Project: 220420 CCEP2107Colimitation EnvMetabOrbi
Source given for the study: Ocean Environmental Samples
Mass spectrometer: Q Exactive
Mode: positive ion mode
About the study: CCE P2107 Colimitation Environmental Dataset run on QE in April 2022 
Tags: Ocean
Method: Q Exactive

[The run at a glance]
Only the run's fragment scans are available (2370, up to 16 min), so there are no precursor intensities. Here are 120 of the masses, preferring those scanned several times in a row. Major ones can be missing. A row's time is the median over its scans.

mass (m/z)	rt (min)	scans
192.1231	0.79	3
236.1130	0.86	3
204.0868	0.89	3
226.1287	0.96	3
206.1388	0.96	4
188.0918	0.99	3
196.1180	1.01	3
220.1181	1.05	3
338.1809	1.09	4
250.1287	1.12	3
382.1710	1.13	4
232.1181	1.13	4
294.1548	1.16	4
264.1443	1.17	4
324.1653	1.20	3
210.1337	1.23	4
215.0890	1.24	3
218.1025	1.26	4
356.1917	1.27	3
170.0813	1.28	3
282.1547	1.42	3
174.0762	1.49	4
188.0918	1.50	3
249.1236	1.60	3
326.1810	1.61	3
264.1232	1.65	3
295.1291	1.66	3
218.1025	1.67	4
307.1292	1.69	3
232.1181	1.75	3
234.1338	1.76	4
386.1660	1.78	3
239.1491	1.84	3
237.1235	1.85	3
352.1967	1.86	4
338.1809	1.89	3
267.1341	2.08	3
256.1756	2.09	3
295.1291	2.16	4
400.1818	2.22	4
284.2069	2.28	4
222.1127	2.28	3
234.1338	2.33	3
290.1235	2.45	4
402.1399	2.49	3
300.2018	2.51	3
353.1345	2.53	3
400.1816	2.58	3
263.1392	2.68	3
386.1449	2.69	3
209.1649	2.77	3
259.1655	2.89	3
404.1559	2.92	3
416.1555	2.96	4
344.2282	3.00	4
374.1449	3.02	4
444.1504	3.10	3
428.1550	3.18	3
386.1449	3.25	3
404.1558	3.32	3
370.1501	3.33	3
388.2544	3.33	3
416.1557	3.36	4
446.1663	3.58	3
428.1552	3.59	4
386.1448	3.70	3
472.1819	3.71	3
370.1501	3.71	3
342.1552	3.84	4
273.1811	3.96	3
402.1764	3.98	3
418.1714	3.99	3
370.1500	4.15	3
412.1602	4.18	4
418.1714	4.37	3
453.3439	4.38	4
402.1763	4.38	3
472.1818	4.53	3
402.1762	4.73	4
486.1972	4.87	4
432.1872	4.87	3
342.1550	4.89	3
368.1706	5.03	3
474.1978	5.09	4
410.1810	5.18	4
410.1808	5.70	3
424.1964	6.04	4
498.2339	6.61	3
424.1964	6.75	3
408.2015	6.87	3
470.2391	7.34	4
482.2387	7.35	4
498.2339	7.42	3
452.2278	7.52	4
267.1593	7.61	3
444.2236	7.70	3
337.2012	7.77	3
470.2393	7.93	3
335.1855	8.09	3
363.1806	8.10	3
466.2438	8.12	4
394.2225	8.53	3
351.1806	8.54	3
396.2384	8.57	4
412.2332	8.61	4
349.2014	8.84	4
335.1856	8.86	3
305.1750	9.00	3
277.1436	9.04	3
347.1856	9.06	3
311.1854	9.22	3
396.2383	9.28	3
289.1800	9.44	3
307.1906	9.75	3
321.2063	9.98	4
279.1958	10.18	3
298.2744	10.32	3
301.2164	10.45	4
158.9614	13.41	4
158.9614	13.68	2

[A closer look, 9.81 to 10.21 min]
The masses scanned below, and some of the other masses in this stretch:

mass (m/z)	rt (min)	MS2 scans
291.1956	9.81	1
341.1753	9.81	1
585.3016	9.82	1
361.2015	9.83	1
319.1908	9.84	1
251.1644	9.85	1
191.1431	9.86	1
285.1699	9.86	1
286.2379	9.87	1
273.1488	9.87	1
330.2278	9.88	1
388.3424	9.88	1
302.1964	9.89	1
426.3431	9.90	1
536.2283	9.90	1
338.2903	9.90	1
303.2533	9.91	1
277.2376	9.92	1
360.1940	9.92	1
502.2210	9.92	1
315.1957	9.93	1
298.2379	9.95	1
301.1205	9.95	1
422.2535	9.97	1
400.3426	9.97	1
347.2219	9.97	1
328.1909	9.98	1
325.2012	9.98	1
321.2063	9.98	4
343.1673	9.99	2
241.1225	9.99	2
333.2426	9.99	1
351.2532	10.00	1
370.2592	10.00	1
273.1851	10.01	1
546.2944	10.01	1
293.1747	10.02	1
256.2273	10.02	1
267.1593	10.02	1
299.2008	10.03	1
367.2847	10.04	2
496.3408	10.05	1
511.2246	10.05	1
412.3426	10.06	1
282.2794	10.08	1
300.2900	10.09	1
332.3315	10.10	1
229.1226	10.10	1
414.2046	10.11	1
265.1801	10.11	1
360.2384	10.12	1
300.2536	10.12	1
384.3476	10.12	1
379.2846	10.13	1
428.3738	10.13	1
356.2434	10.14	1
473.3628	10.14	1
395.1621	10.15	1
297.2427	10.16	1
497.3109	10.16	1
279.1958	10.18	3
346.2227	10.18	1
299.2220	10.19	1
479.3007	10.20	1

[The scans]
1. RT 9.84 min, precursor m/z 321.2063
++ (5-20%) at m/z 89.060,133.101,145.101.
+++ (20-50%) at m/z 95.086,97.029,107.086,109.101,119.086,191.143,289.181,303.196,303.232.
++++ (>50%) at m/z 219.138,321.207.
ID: The ion is C19H29O4+.
Peaks:
m/z 95.086 C7H11+
m/z 97.029 C5H5O2+
m/z 107.086 C8H11+
m/z 109.101 C8H13+
m/z 119.086 C9H11+
m/z 133.101 C10H13+ loss of C9H16O4
m/z 145.101 C11H13+ loss of C8H16O4
m/z 191.143 C13H19O+ loss of C6H10O3
m/z 219.138 C14H19O2+ loss of C5H10O2
m/z 289.181 C18H25O3+ loss of CH4O
m/z 303.196 C19H27O3+ loss of H2O
m/z 321.207 C19H29O4+ (precursor)

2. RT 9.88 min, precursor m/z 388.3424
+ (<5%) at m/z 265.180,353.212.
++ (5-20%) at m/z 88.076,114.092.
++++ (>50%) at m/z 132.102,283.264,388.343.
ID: C22H46NO4+; most likely C22H45NO4 as [M+H]+. No structure assigned.
Peaks:
m/z 88.076 C4H10NO+
m/z 114.092 C6H12NO+
m/z 132.102 C6H14NO2+
m/z 283.264 C18H35O2+ loss of C4H11NO2
m/z 388.343 C22H46NO4+ (precursor)
Possible structures for C22H45NO4 [M+H]+ (probability):
2-[bis(2-hydroxyethyl)amino]ethyl hexadecanoate, CCCCCCCCCCCCCCCC(=O)OCCN(CCO)CCO, p=0.43
not listed, p=0.57

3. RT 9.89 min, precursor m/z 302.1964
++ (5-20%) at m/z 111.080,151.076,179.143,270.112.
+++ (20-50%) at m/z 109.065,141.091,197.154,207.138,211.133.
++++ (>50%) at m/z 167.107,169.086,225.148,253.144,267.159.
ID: The ion is C15H28NO5+.
Peaks:
m/z 109.065 C7H9O+ loss of C8H19NO4
m/z 111.080 C7H11O+ loss of C8H17NO4
m/z 141.091 C8H13O2+ loss of C7H15NO3
m/z 151.076 C9H11O2+
m/z 167.107 C10H15O2+ loss of C5H13NO3
m/z 169.086 C9H13O3+ loss of C6H15NO2
m/z 179.143 C12H19O+ loss of C3H9NO4
m/z 197.154 C12H21O2+ loss of C3H7NO3
m/z 207.138 C13H19O2+
m/z 211.133 C12H19O3+ loss of C3H9NO2
m/z 225.148 C13H21O3+ loss of C2H7NO2
m/z 253.144 C14H21O4+
m/z 267.159 C15H23O4+ loss of H2O + NH3

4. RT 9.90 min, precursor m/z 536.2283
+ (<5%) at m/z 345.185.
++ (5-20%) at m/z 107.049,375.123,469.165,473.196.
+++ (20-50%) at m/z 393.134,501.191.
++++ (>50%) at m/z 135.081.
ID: C30H34NO8+; most likely C30H30O8 as [M+NH4]+. No structure assigned.
Peaks:
m/z 107.049 C7H7O+
m/z 135.081 C9H11O+
m/z 345.185 C24H25O2+ loss of C6H9NO6
m/z 375.123 C23H19O5+ loss of C7H15NO3
m/z 393.134 C23H21O6+ loss of C7H13NO2
m/z 469.165 C29H25O6+
m/z 473.196 C29H29O6+ loss of CH5NO2
m/z 501.191 C30H29O7+ loss of H2O + NH3

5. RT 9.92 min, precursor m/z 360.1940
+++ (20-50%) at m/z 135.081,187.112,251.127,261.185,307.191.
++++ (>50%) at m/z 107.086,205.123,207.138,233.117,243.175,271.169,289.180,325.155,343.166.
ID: The ion is C18H31ClNO4+.
Peaks:
m/z 107.086 C8H11+
m/z 135.081 C9H11O+
m/z 187.112 C13H15O+
m/z 207.138 C13H19O2+ loss of C5H12ClNO2
m/z 243.175 C17H23O+
m/z 261.185 C17H25O2+

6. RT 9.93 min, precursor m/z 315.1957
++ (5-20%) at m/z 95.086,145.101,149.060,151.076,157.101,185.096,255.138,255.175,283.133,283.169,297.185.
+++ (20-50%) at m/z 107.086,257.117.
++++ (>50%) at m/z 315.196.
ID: The ion is C20H27O3+.
Peaks:
m/z 95.086 C7H11+
m/z 107.086 C8H11+
m/z 145.101 C11H13+ loss of C9H14O3
m/z 149.060 C9H9O2+ loss of C11H18O
m/z 151.076 C9H11O2+ loss of C11H16O
m/z 157.101 C12H13+ loss of C8H14O3
m/z 185.096 C13H13O+ loss of C7H14O2
m/z 255.138 C17H19O2+ loss of C3H8O
m/z 255.175 C18H23O+ loss of C2H4O2
m/z 257.117 C16H17O3+ loss of C4H10
m/z 283.169 C19H23O2+ loss of CH4O
m/z 297.185 C20H25O2+ loss of H2O
m/z 315.196 C20H27O3+ (precursor)

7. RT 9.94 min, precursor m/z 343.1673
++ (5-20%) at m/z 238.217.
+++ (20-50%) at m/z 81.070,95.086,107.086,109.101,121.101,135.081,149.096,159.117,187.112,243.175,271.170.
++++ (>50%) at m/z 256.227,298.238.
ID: Best ion formula, uncertain: C18H28ClO4+. Another ion of the same compound would help confirm this.
Peaks:
m/z 81.070 C6H9+
m/z 95.086 C7H11+
m/z 107.086 C8H11+
m/z 109.101 C8H13+
m/z 121.101 C9H13+
m/z 135.081 C9H11O+
m/z 149.096 C10H13O+ loss of C8H15ClO3
m/z 159.117 C12H15+ loss of C6H13ClO4
m/z 187.112 C13H15O+
m/z 243.175 C17H23O+
m/z 271.170 C18H23O2+

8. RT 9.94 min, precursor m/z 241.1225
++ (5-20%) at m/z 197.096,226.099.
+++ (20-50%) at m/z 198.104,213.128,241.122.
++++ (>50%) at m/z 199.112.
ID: The ion is C16H17O2+.
Peaks:
m/z 197.096 C14H13O+ loss of C2H4O
m/z 198.104 C14H14O+•
m/z 199.112 C14H15O+ loss of C2H2O
m/z 213.128 C15H17O+ loss of CO
m/z 241.122 C16H17O2+ (precursor)

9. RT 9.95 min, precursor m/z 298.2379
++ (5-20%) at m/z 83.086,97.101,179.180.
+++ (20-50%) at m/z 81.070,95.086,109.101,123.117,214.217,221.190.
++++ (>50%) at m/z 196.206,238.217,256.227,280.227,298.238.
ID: The ion is C17H32NO3+.
Peaks:
m/z 81.070 C6H9+
m/z 83.086 C6H11+
m/z 95.086 C7H11+
m/z 97.101 C7H13+
m/z 109.101 C8H13+ loss of C9H19NO3
m/z 123.117 C9H15+ loss of C8H17NO3
m/z 179.180 C13H23+ loss of C4H9NO3
m/z 196.206 C13H26N+ loss of C4H6O3
m/z 214.217 C13H28NO+ loss of C4H4O2
m/z 221.190 C15H25O+ loss of C2H7NO2
m/z 238.217 C15H28NO+ loss of C2H4O2
m/z 256.227 C15H30NO2+ loss of C2H2O
m/z 280.227 C17H30NO2+ loss of H2O
m/z 298.238 C17H32NO3+ (precursor)

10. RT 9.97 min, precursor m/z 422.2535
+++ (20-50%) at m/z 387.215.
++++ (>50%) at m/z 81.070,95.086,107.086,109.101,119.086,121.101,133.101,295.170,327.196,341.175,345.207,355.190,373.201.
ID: C23H36NO6+; most likely C23H32O6 as [M+NH4]+. No structure assigned.
Peaks:
m/z 81.070 C6H9+
m/z 95.086 C7H11+
m/z 107.086 C8H11+
m/z 109.101 C8H13+
m/z 119.086 C9H11+
m/z 121.101 C9H13+
m/z 133.101 C10H13+
m/z 295.170 C20H23O2+
m/z 327.196 C21H27O3+
m/z 341.175 C21H25O4+
m/z 345.207 C21H29O4+ loss of C2H7NO2
m/z 355.190 C22H27O4+
m/z 373.201 C22H29O5+

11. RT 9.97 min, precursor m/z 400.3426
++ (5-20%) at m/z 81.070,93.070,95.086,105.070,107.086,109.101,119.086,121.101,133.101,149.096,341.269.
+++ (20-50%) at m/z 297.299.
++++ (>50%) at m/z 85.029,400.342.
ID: The ion is C23H46NO4+. Class: Fatty Acyls.
Peaks:
m/z 81.070 C6H9+
m/z 85.029 C4H5O2+
m/z 93.070 C7H9+
m/z 95.086 C7H11+
m/z 105.070 C8H9+
m/z 107.086 C8H11+
m/z 109.101 C8H13+
m/z 119.086 C9H11+
m/z 121.101 C9H13+
m/z 133.101 C10H13+
m/z 149.096 C10H13O+
m/z 341.269 C20H37O4+ loss of C3H9N
m/z 400.342 C23H46NO4+ (precursor)

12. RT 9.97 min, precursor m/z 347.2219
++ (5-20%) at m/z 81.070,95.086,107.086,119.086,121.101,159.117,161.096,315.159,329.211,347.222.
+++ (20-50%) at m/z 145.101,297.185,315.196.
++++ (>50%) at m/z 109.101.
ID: C21H31O4+; most likely C21H30O4 as [M+H]+. No structure assigned.
Peaks:
m/z 81.070 C6H9+
m/z 95.086 C7H11+
m/z 107.086 C8H11+
m/z 109.101 C8H13+
m/z 119.086 C9H11+
m/z 121.101 C9H13+
m/z 145.101 C11H13+
m/z 159.117 C12H15+ loss of C9H16O4
m/z 161.096 C11H13O+ loss of C10H18O3
m/z 297.185 C20H25O2+
m/z 315.196 C20H27O3+ loss of CH4O
m/z 329.211 C21H29O3+ loss of H2O
m/z 347.222 C21H31O4+ (precursor)

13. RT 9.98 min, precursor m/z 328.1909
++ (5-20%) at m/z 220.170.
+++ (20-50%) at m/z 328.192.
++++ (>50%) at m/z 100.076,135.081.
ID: The ion is C20H26NO3+. Class: Benzene and substituted derivatives.
Peaks:
m/z 100.076 C5H10NO+
m/z 135.081 C9H11O+ loss of C11H15NO2
m/z 220.170 C14H22NO+ loss of C6H4O2
m/z 328.192 C20H26NO3+ (precursor)

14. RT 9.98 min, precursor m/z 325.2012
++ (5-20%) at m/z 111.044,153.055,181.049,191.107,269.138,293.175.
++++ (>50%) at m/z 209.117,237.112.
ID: Best ion formula, uncertain: C18H29O5+.
Peaks:
m/z 111.044 C6H7O2+
m/z 153.055 C8H9O3+ loss of C10H20O2
m/z 181.049 C9H9O4+ loss of C9H20O
m/z 191.107 C12H15O2+ loss of C6H14O3
m/z 209.117 C12H17O3+ loss of C6H12O2
m/z 237.112 C13H17O4+ loss of C5H12O
m/z 269.138 C14H21O5+ loss of C4H8
m/z 293.175 C17H25O4+ loss of CH4O

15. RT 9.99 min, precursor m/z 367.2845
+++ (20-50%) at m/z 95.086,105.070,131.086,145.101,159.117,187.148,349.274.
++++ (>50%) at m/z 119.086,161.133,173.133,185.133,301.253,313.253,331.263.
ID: Level 3: related to the [M+H]+ ion of 5-trans U-46619, CCCCCC(O)C=CC1C2CC(CO2)C1CC=CCCCC(=O)O, with +CH4 (+16.0313 Da). 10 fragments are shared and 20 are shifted. Likely C22H38O4, observed as [M+H]+. The link is tentative.
Peaks:
m/z 95.086 C7H11+
m/z 105.070 C8H9+
m/z 119.086 C9H11+
m/z 131.086 C10H11+
m/z 145.101 C11H13+
m/z 159.117 C12H15+
m/z 161.133 C12H17+
m/z 173.133 C13H17+
m/z 185.133 C14H17+
m/z 187.148 C14H19+
m/z 313.253 C22H33O+ loss of 3 H2O
m/z 331.263 C22H35O2+ loss of 2 H2O
m/z 349.274 C22H37O3+ loss of H2O

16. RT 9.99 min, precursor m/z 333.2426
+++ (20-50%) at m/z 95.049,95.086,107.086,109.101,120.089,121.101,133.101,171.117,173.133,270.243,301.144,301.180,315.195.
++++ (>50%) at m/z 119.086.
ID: The ion is C21H33O3+.
Peaks:
m/z 95.049 C6H7O+
m/z 95.086 C7H11+
m/z 107.086 C8H11+
m/z 109.101 C8H13+
m/z 119.086 C9H11+
m/z 121.101 C9H13+
m/z 133.101 C10H13+
m/z 171.117 C13H15+ loss of C8H18O3
m/z 173.133 C13H17+ loss of C8H16O3

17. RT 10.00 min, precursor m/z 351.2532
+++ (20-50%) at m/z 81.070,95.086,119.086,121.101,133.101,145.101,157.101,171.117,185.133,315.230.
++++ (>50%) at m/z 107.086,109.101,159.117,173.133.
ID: C21H35O4+; most likely C21H34O4 as [M+H]+. No structure assigned.
Peaks:
m/z 81.070 C6H9+
m/z 95.086 C7H11+
m/z 107.086 C8H11+
m/z 109.101 C8H13+
m/z 119.086 C9H11+
m/z 121.101 C9H13+
m/z 133.101 C10H13+
m/z 145.101 C11H13+
m/z 157.101 C12H13+
m/z 159.117 C12H15+ loss of C9H20O4
m/z 171.117 C13H15+
m/z 173.133 C13H17+ loss of C8H18O4
m/z 185.133 C14H17+

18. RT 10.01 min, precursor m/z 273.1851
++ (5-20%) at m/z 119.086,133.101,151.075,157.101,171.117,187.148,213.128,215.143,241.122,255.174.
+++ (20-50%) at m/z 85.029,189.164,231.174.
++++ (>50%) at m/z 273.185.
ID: The ion is C18H25O2+.
Peaks:
m/z 85.029 C4H5O2+ loss of C14H20
m/z 119.086 C9H11+ loss of C9H14O2
m/z 133.101 C10H13+ loss of C8H12O2
m/z 151.075 C9H11O2+ loss of C9H14
m/z 157.101 C12H13+ loss of C6H12O2
m/z 171.117 C13H15+ loss of C5H10O2
m/z 187.148 C14H19+ loss of C4H6O2
m/z 189.164 C14H21+ loss of C4H4O2
m/z 213.128 C15H17O+ loss of C3H8O
m/z 215.143 C15H19O+ loss of C3H6O
m/z 231.174 C16H23O+ loss of C2H2O
m/z 255.174 C18H23O+ loss of H2O
m/z 273.185 C18H25O2+ (precursor)

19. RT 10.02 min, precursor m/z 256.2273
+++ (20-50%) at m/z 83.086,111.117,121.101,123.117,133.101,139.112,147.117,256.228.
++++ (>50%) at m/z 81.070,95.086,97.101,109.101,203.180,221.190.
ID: The ion is C15H30NO2+.
Peaks:
m/z 81.070 C6H9+ loss of C9H21NO2
m/z 83.086 C6H11+ loss of C9H19NO2
m/z 95.086 C7H11+ loss of C8H19NO2
m/z 97.101 C7H13+ loss of C8H17NO2
m/z 109.101 C8H13+ loss of C7H17NO2
m/z 111.117 C8H15+ loss of C7H15NO2
m/z 121.101 C9H13+
m/z 123.117 C9H15+ loss of C6H15NO2
m/z 133.101 C10H13+
m/z 139.112 C9H15O+ loss of C6H15NO
m/z 203.180 C15H23+ loss of 2 H2O + NH3
m/z 221.190 C15H25O+ loss of H2O + NH3
m/z 256.228 C15H30NO2+ (precursor)

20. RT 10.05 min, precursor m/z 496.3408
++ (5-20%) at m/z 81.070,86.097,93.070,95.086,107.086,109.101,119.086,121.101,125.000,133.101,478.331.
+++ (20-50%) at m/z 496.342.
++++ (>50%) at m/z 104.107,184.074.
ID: lysophosphatidylcholine; LPC 16:0; C24H50NO7P; [M+H]+.
Peaks:
m/z 81.070 C6H9+
m/z 86.097 C5H12N+
m/z 93.070 C7H9+
m/z 95.086 C7H11+
m/z 104.107 C5H14NO+
m/z 107.086 C8H11+
m/z 109.101 C8H13+
m/z 119.086 C9H11+
m/z 121.101 C9H13+
m/z 125.000 C2H6O4P+
m/z 133.101 C10H13+
m/z 184.074 C5H15NO4P+
m/z 478.331 C24H49NO6P+ loss of H2O
m/z 496.342 C24H51NO7P+ (precursor)

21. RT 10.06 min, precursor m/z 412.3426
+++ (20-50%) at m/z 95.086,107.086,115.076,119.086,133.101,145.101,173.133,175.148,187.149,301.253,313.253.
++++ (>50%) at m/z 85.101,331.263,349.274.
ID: The ion is C24H46NO4+.
Peaks:
m/z 85.101 C6H13+
m/z 95.086 C7H11+
m/z 107.086 C8H11+
m/z 115.076 C6H11O2+
m/z 119.086 C9H11+
m/z 133.101 C10H13+
m/z 145.101 C11H13+
m/z 173.133 C13H17+
m/z 175.148 C13H19+
m/z 187.149 C14H19+
m/z 301.253 C21H33O+
m/z 313.253 C22H33O+
m/z 331.263 C22H35O2+
m/z 349.274 C22H37O3+

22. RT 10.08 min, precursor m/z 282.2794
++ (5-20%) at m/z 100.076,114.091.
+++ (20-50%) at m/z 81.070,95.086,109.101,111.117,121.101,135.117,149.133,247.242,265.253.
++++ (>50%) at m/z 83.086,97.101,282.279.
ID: The ion is C18H36NO+.
Peaks:
m/z 81.070 C6H9+
m/z 83.086 C6H11+ loss of C12H25NO
m/z 95.086 C7H11+ loss of C11H25NO
m/z 97.101 C7H13+ loss of C11H23NO
m/z 100.076 C5H10NO+ loss of C13H26
m/z 109.101 C8H13+ loss of C10H23NO
m/z 111.117 C8H15+ loss of C10H21NO
m/z 114.091 C6H12NO+ loss of C12H24
m/z 121.101 C9H13+
m/z 135.117 C10H15+
m/z 149.133 C11H17+
m/z 247.242 C18H31+ loss of H2O + NH3
m/z 265.253 C18H33O+ loss of NH3
m/z 282.279 C18H36NO+ (precursor)

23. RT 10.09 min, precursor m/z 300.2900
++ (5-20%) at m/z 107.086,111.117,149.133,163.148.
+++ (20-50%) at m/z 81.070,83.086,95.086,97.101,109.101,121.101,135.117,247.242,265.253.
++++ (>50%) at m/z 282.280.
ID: The ion is C18H38NO2+.
Peaks:
m/z 81.070 C6H9+
m/z 83.086 C6H11+
m/z 95.086 C7H11+
m/z 97.101 C7H13+
m/z 107.086 C8H11+
m/z 109.101 C8H13+
m/z 111.117 C8H15+ loss of C10H23NO2
m/z 121.101 C9H13+
m/z 135.117 C10H15+
m/z 149.133 C11H17+
m/z 163.148 C12H19+
m/z 247.242 C18H31+ loss of 2 H2O + NH3
m/z 265.253 C18H33O+ loss of H2O + NH3
m/z 282.280 C18H36NO+ loss of H2O

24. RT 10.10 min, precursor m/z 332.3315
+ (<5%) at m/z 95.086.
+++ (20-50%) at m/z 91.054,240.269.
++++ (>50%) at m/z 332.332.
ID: [M]+ of C23H42N: Benzyl-dimethyl-tetradecylammonium, CCCCCCCCCCCCCC[N+](C)(C)Cc1ccccc1, or an isomer much like it.
Peaks:
m/z 91.054 C7H7+
m/z 95.086 C7H11+
m/z 240.269 C16H34N+ loss of C7H8
m/z 332.332 C23H42N+ (precursor)

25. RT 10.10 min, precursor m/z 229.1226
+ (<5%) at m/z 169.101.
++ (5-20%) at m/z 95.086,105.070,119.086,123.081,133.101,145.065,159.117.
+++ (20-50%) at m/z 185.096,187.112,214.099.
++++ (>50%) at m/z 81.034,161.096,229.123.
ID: The ion is C15H17O2+.
Peaks:
m/z 81.034 C5H5O+ loss of C10H12O
m/z 95.086 C7H11+ loss of C8H6O2
m/z 105.070 C8H9+ loss of C7H8O2
m/z 119.086 C9H11+ loss of C6H6O2
m/z 123.081 C8H11O+ loss of C7H6O
m/z 133.101 C10H13+ loss of C5H4O2
m/z 145.065 C10H9O+ loss of C5H8O
m/z 159.117 C12H15+ loss of C3H2O2
m/z 161.096 C11H13O+ loss of C4H4O
m/z 169.101 C13H13+ loss of C2H4O2
m/z 185.096 C13H13O+ loss of C2H4O
m/z 187.112 C13H15O+ loss of C2H2O
m/z 214.099 C14H14O2+•
m/z 229.123 C15H17O2+ (precursor)

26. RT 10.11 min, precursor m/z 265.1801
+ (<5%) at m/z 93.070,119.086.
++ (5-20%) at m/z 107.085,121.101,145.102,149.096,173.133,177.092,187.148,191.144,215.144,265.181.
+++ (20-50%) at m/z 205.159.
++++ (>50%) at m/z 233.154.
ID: The ion is C16H25O3+.
Peaks:
m/z 93.070 C7H9+ loss of C9H16O3
m/z 107.085 C8H11+ loss of C8H14O3
m/z 119.086 C9H11+ loss of C7H14O3
m/z 121.101 C9H13+ loss of C7H12O3
m/z 145.102 C11H13+ loss of C5H12O3
m/z 149.096 C10H13O+ loss of C6H12O2
m/z 173.133 C13H17+ loss of C3H8O3
m/z 177.092 C11H13O2+ loss of C5H12O
m/z 187.148 C14H19+ loss of C2H6O3
m/z 191.144 C13H19O+ loss of C3H6O2
m/z 205.159 C14H21O+ loss of C2H4O2
m/z 215.144 C15H19O+
m/z 233.154 C15H21O2+ loss of CH4O
m/z 265.181 C16H25O3+ (precursor)

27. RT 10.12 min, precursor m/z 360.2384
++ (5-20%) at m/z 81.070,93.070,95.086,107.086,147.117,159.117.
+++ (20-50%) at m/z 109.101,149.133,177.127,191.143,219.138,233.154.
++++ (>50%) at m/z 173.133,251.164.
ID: C18H34NO6+; most likely C18H30O6 as [M+NH4]+. No structure assigned.
Peaks:
m/z 81.070 C6H9+
m/z 93.070 C7H9+
m/z 95.086 C7H11+
m/z 107.086 C8H11+
m/z 109.101 C8H13+
m/z 147.117 C11H15+
m/z 149.133 C11H17+
m/z 159.117 C12H15+
m/z 173.133 C13H17+
m/z 177.127 C12H17O+
m/z 191.143 C13H19O+
m/z 233.154 C15H21O2+
m/z 251.164 C15H23O3+

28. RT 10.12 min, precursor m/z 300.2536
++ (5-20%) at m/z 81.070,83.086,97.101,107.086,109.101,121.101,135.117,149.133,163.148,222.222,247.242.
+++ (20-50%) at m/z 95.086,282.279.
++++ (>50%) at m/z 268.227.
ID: C17H34NO3+; most likely C17H33NO3 as [M+H]+. No structure assigned.
Peaks:
m/z 81.070 C6H9+
m/z 83.086 C6H11+
m/z 95.086 C7H11+
m/z 97.101 C7H13+
m/z 107.086 C8H11+
m/z 109.101 C8H13+ loss of C9H21NO3
m/z 121.101 C9H13+
m/z 135.117 C10H15+
m/z 149.133 C11H17+
m/z 163.148 C12H19+
m/z 222.222 C15H28N+ loss of C2H6O3
m/z 268.227 C16H30NO2+ loss of CH4O

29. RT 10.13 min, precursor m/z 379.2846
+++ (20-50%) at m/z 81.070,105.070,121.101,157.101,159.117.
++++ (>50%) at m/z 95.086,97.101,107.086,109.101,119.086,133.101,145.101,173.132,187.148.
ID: C23H39O4+; most likely C23H38O4 as [M+H]+. No structure assigned.
Peaks:
m/z 81.070 C6H9+
m/z 95.086 C7H11+
m/z 97.101 C7H13+
m/z 105.070 C8H9+
m/z 107.086 C8H11+
m/z 109.101 C8H13+
m/z 119.086 C9H11+
m/z 121.101 C9H13+
m/z 133.101 C10H13+
m/z 145.101 C11H13+
m/z 157.101 C12H13+
m/z 159.117 C12H15+
m/z 173.132 C13H17+
m/z 187.148 C14H19+ loss of C9H20O4

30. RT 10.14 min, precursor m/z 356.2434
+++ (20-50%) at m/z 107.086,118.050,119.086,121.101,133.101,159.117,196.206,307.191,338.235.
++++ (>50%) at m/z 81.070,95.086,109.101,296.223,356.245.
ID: The ion is C19H34NO5+.
Peaks:
m/z 81.070 C6H9+
m/z 95.086 C7H11+
m/z 107.086 C8H11+
m/z 109.101 C8H13+
m/z 118.050 C4H8NO3+
m/z 119.086 C9H11+
m/z 121.101 C9H13+
m/z 133.101 C10H13+
m/z 159.117 C12H15+
m/z 196.206 C13H26N+ loss of C6H8O5
m/z 296.223 C17H30NO3+ loss of C2H4O2
m/z 307.191 C18H27O4+
m/z 356.245 C19H34NO5+ (precursor)

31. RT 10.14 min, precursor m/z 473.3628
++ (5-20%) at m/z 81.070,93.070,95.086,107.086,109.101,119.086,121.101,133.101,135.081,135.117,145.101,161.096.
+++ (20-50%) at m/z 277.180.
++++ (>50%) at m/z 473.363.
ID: The ion is C30H49O4+.
Peaks:
m/z 81.070 C6H9+
m/z 93.070 C7H9+
m/z 95.086 C7H11+
m/z 107.086 C8H11+
m/z 109.101 C8H13+
m/z 119.086 C9H11+
m/z 121.101 C9H13+
m/z 133.101 C10H13+
m/z 135.081 C9H11O+
m/z 135.117 C10H15+
m/z 145.101 C11H13+
m/z 161.096 C11H13O+
m/z 277.180 C17H25O3+ loss of C13H24O
m/z 473.363 C30H49O4+ (precursor)

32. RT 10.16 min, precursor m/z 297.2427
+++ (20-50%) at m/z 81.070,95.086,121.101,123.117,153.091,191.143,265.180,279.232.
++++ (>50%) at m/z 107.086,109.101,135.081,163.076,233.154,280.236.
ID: The ion is C18H33O3+.
Peaks:
m/z 81.070 C6H9+
m/z 95.086 C7H11+
m/z 107.086 C8H11+ loss of C10H22O3
m/z 109.101 C8H13+ loss of C10H20O3
m/z 121.101 C9H13+ loss of C9H20O3
m/z 123.117 C9H15+ loss of C9H18O3
m/z 135.081 C9H11O+
m/z 153.091 C9H13O2+ loss of C9H20O
m/z 279.232 C18H31O2+ loss of H2O

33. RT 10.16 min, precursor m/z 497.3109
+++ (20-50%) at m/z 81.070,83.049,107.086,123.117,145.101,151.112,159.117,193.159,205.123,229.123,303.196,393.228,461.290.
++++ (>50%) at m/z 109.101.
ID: The ion is C27H45O8+.
Peaks:
m/z 81.070 C6H9+
m/z 83.049 C5H7O+
m/z 107.086 C8H11+
m/z 109.101 C8H13+
m/z 123.117 C9H15+
m/z 145.101 C11H13+
m/z 151.112 C10H15O+
m/z 159.117 C12H15+
m/z 193.159 C13H21O+
m/z 205.123 C13H17O2+
m/z 229.123 C15H17O2+
m/z 303.196 C19H27O3+ loss of C8H18O5
m/z 393.228 C22H33O6+ loss of C5H12O2
m/z 461.290 C27H41O6+ loss of 2 H2O

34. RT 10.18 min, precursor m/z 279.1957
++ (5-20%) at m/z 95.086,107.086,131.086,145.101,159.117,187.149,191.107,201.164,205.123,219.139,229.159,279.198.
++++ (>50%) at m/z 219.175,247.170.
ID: Level 3: related to the [M+H]+ ion of Methyl jasmonate, CCC=CCC1C(=O)CCC1CC(=O)OC, with +C4H6 (+54.0470 Da). (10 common, 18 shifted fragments) Ion C17H27O3+, neutral C17H26O3. The scaffold is a hypothesis.
Peaks:
m/z 95.086 C7H11+ loss of C10H16O3
m/z 107.086 C8H11+ loss of C9H16O3
m/z 131.086 C10H11+ loss of C7H16O3
m/z 145.101 C11H13+ loss of C6H14O3
m/z 159.117 C12H15+ loss of C5H12O3
m/z 187.149 C14H19+ loss of C3H8O3
m/z 191.107 C12H15O2+ loss of C5H12O
m/z 201.164 C15H21+ loss of C2H6O3
m/z 205.123 C13H17O2+ loss of C4H10O
m/z 219.139 C14H19O2+ loss of C3H8O
m/z 219.175 C15H23O+ loss of C2H4O2
m/z 229.159 C16H21O+
m/z 247.170 C16H23O2+ loss of CH4O
m/z 279.198 C17H27O3+ (precursor)

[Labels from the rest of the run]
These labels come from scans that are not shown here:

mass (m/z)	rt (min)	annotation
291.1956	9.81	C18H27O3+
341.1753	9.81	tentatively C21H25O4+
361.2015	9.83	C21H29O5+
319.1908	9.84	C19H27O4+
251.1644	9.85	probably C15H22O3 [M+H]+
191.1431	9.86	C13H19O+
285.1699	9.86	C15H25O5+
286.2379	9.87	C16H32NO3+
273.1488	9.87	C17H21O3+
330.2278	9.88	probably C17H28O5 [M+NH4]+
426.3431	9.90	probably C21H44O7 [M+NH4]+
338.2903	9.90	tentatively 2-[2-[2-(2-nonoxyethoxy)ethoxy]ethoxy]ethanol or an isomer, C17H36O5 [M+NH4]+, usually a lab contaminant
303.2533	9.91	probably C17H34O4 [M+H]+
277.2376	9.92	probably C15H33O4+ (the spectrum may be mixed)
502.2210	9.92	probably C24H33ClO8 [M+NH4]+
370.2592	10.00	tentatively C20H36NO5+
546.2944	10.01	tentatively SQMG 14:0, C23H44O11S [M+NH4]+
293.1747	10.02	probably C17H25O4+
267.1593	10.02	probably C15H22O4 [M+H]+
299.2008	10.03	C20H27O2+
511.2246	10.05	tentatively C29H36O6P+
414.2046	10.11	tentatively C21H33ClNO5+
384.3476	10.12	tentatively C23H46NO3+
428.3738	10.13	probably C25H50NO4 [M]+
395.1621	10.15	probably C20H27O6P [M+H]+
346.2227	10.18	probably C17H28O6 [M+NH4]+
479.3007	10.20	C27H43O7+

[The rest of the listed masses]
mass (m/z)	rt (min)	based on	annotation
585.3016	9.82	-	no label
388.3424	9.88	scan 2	probably C22H45NO4 [M+H]+
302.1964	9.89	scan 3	C15H28NO5+
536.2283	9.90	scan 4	probably C30H30O8 [M+NH4]+
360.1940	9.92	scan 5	C18H31ClNO4+
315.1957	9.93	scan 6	C20H27O3+
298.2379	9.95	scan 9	C17H32NO3+
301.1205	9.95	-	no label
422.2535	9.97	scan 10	probably C23H32O6 [M+NH4]+
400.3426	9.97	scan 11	C23H46NO4+
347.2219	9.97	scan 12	probably C21H30O4 [M+H]+
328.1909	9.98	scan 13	C20H26NO3+
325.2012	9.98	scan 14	tentatively C18H29O5+
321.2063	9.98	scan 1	C19H29O4+
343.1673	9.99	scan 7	tentatively C18H28ClO4+
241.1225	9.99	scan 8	C16H17O2+
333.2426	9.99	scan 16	C21H33O3+
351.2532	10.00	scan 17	probably C21H34O4 [M+H]+
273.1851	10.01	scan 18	C18H25O2+
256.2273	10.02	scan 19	C15H30NO2+
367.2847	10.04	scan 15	probably C22H38O4 [M+H]+
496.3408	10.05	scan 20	LPC 16:0, C24H50NO7P [M+H]+
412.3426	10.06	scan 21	C24H46NO4+
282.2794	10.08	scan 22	C18H36NO+
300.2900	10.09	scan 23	C18H38NO2+
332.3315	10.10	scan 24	Benzyl-dimethyl-tetradecylammonium or an isomer, C23H42N [M]+, usually a lab contaminant
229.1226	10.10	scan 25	C15H17O2+
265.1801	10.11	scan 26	C16H25O3+
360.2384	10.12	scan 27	probably C18H30O6 [M+NH4]+
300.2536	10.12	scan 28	probably C17H33NO3 [M+H]+
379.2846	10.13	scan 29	probably C23H38O4 [M+H]+
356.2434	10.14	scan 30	C19H34NO5+
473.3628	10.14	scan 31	C30H49O4+
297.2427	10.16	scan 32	C18H33O3+
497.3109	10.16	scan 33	C27H45O8+
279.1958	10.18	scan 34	probably C17H26O3 [M+H]+
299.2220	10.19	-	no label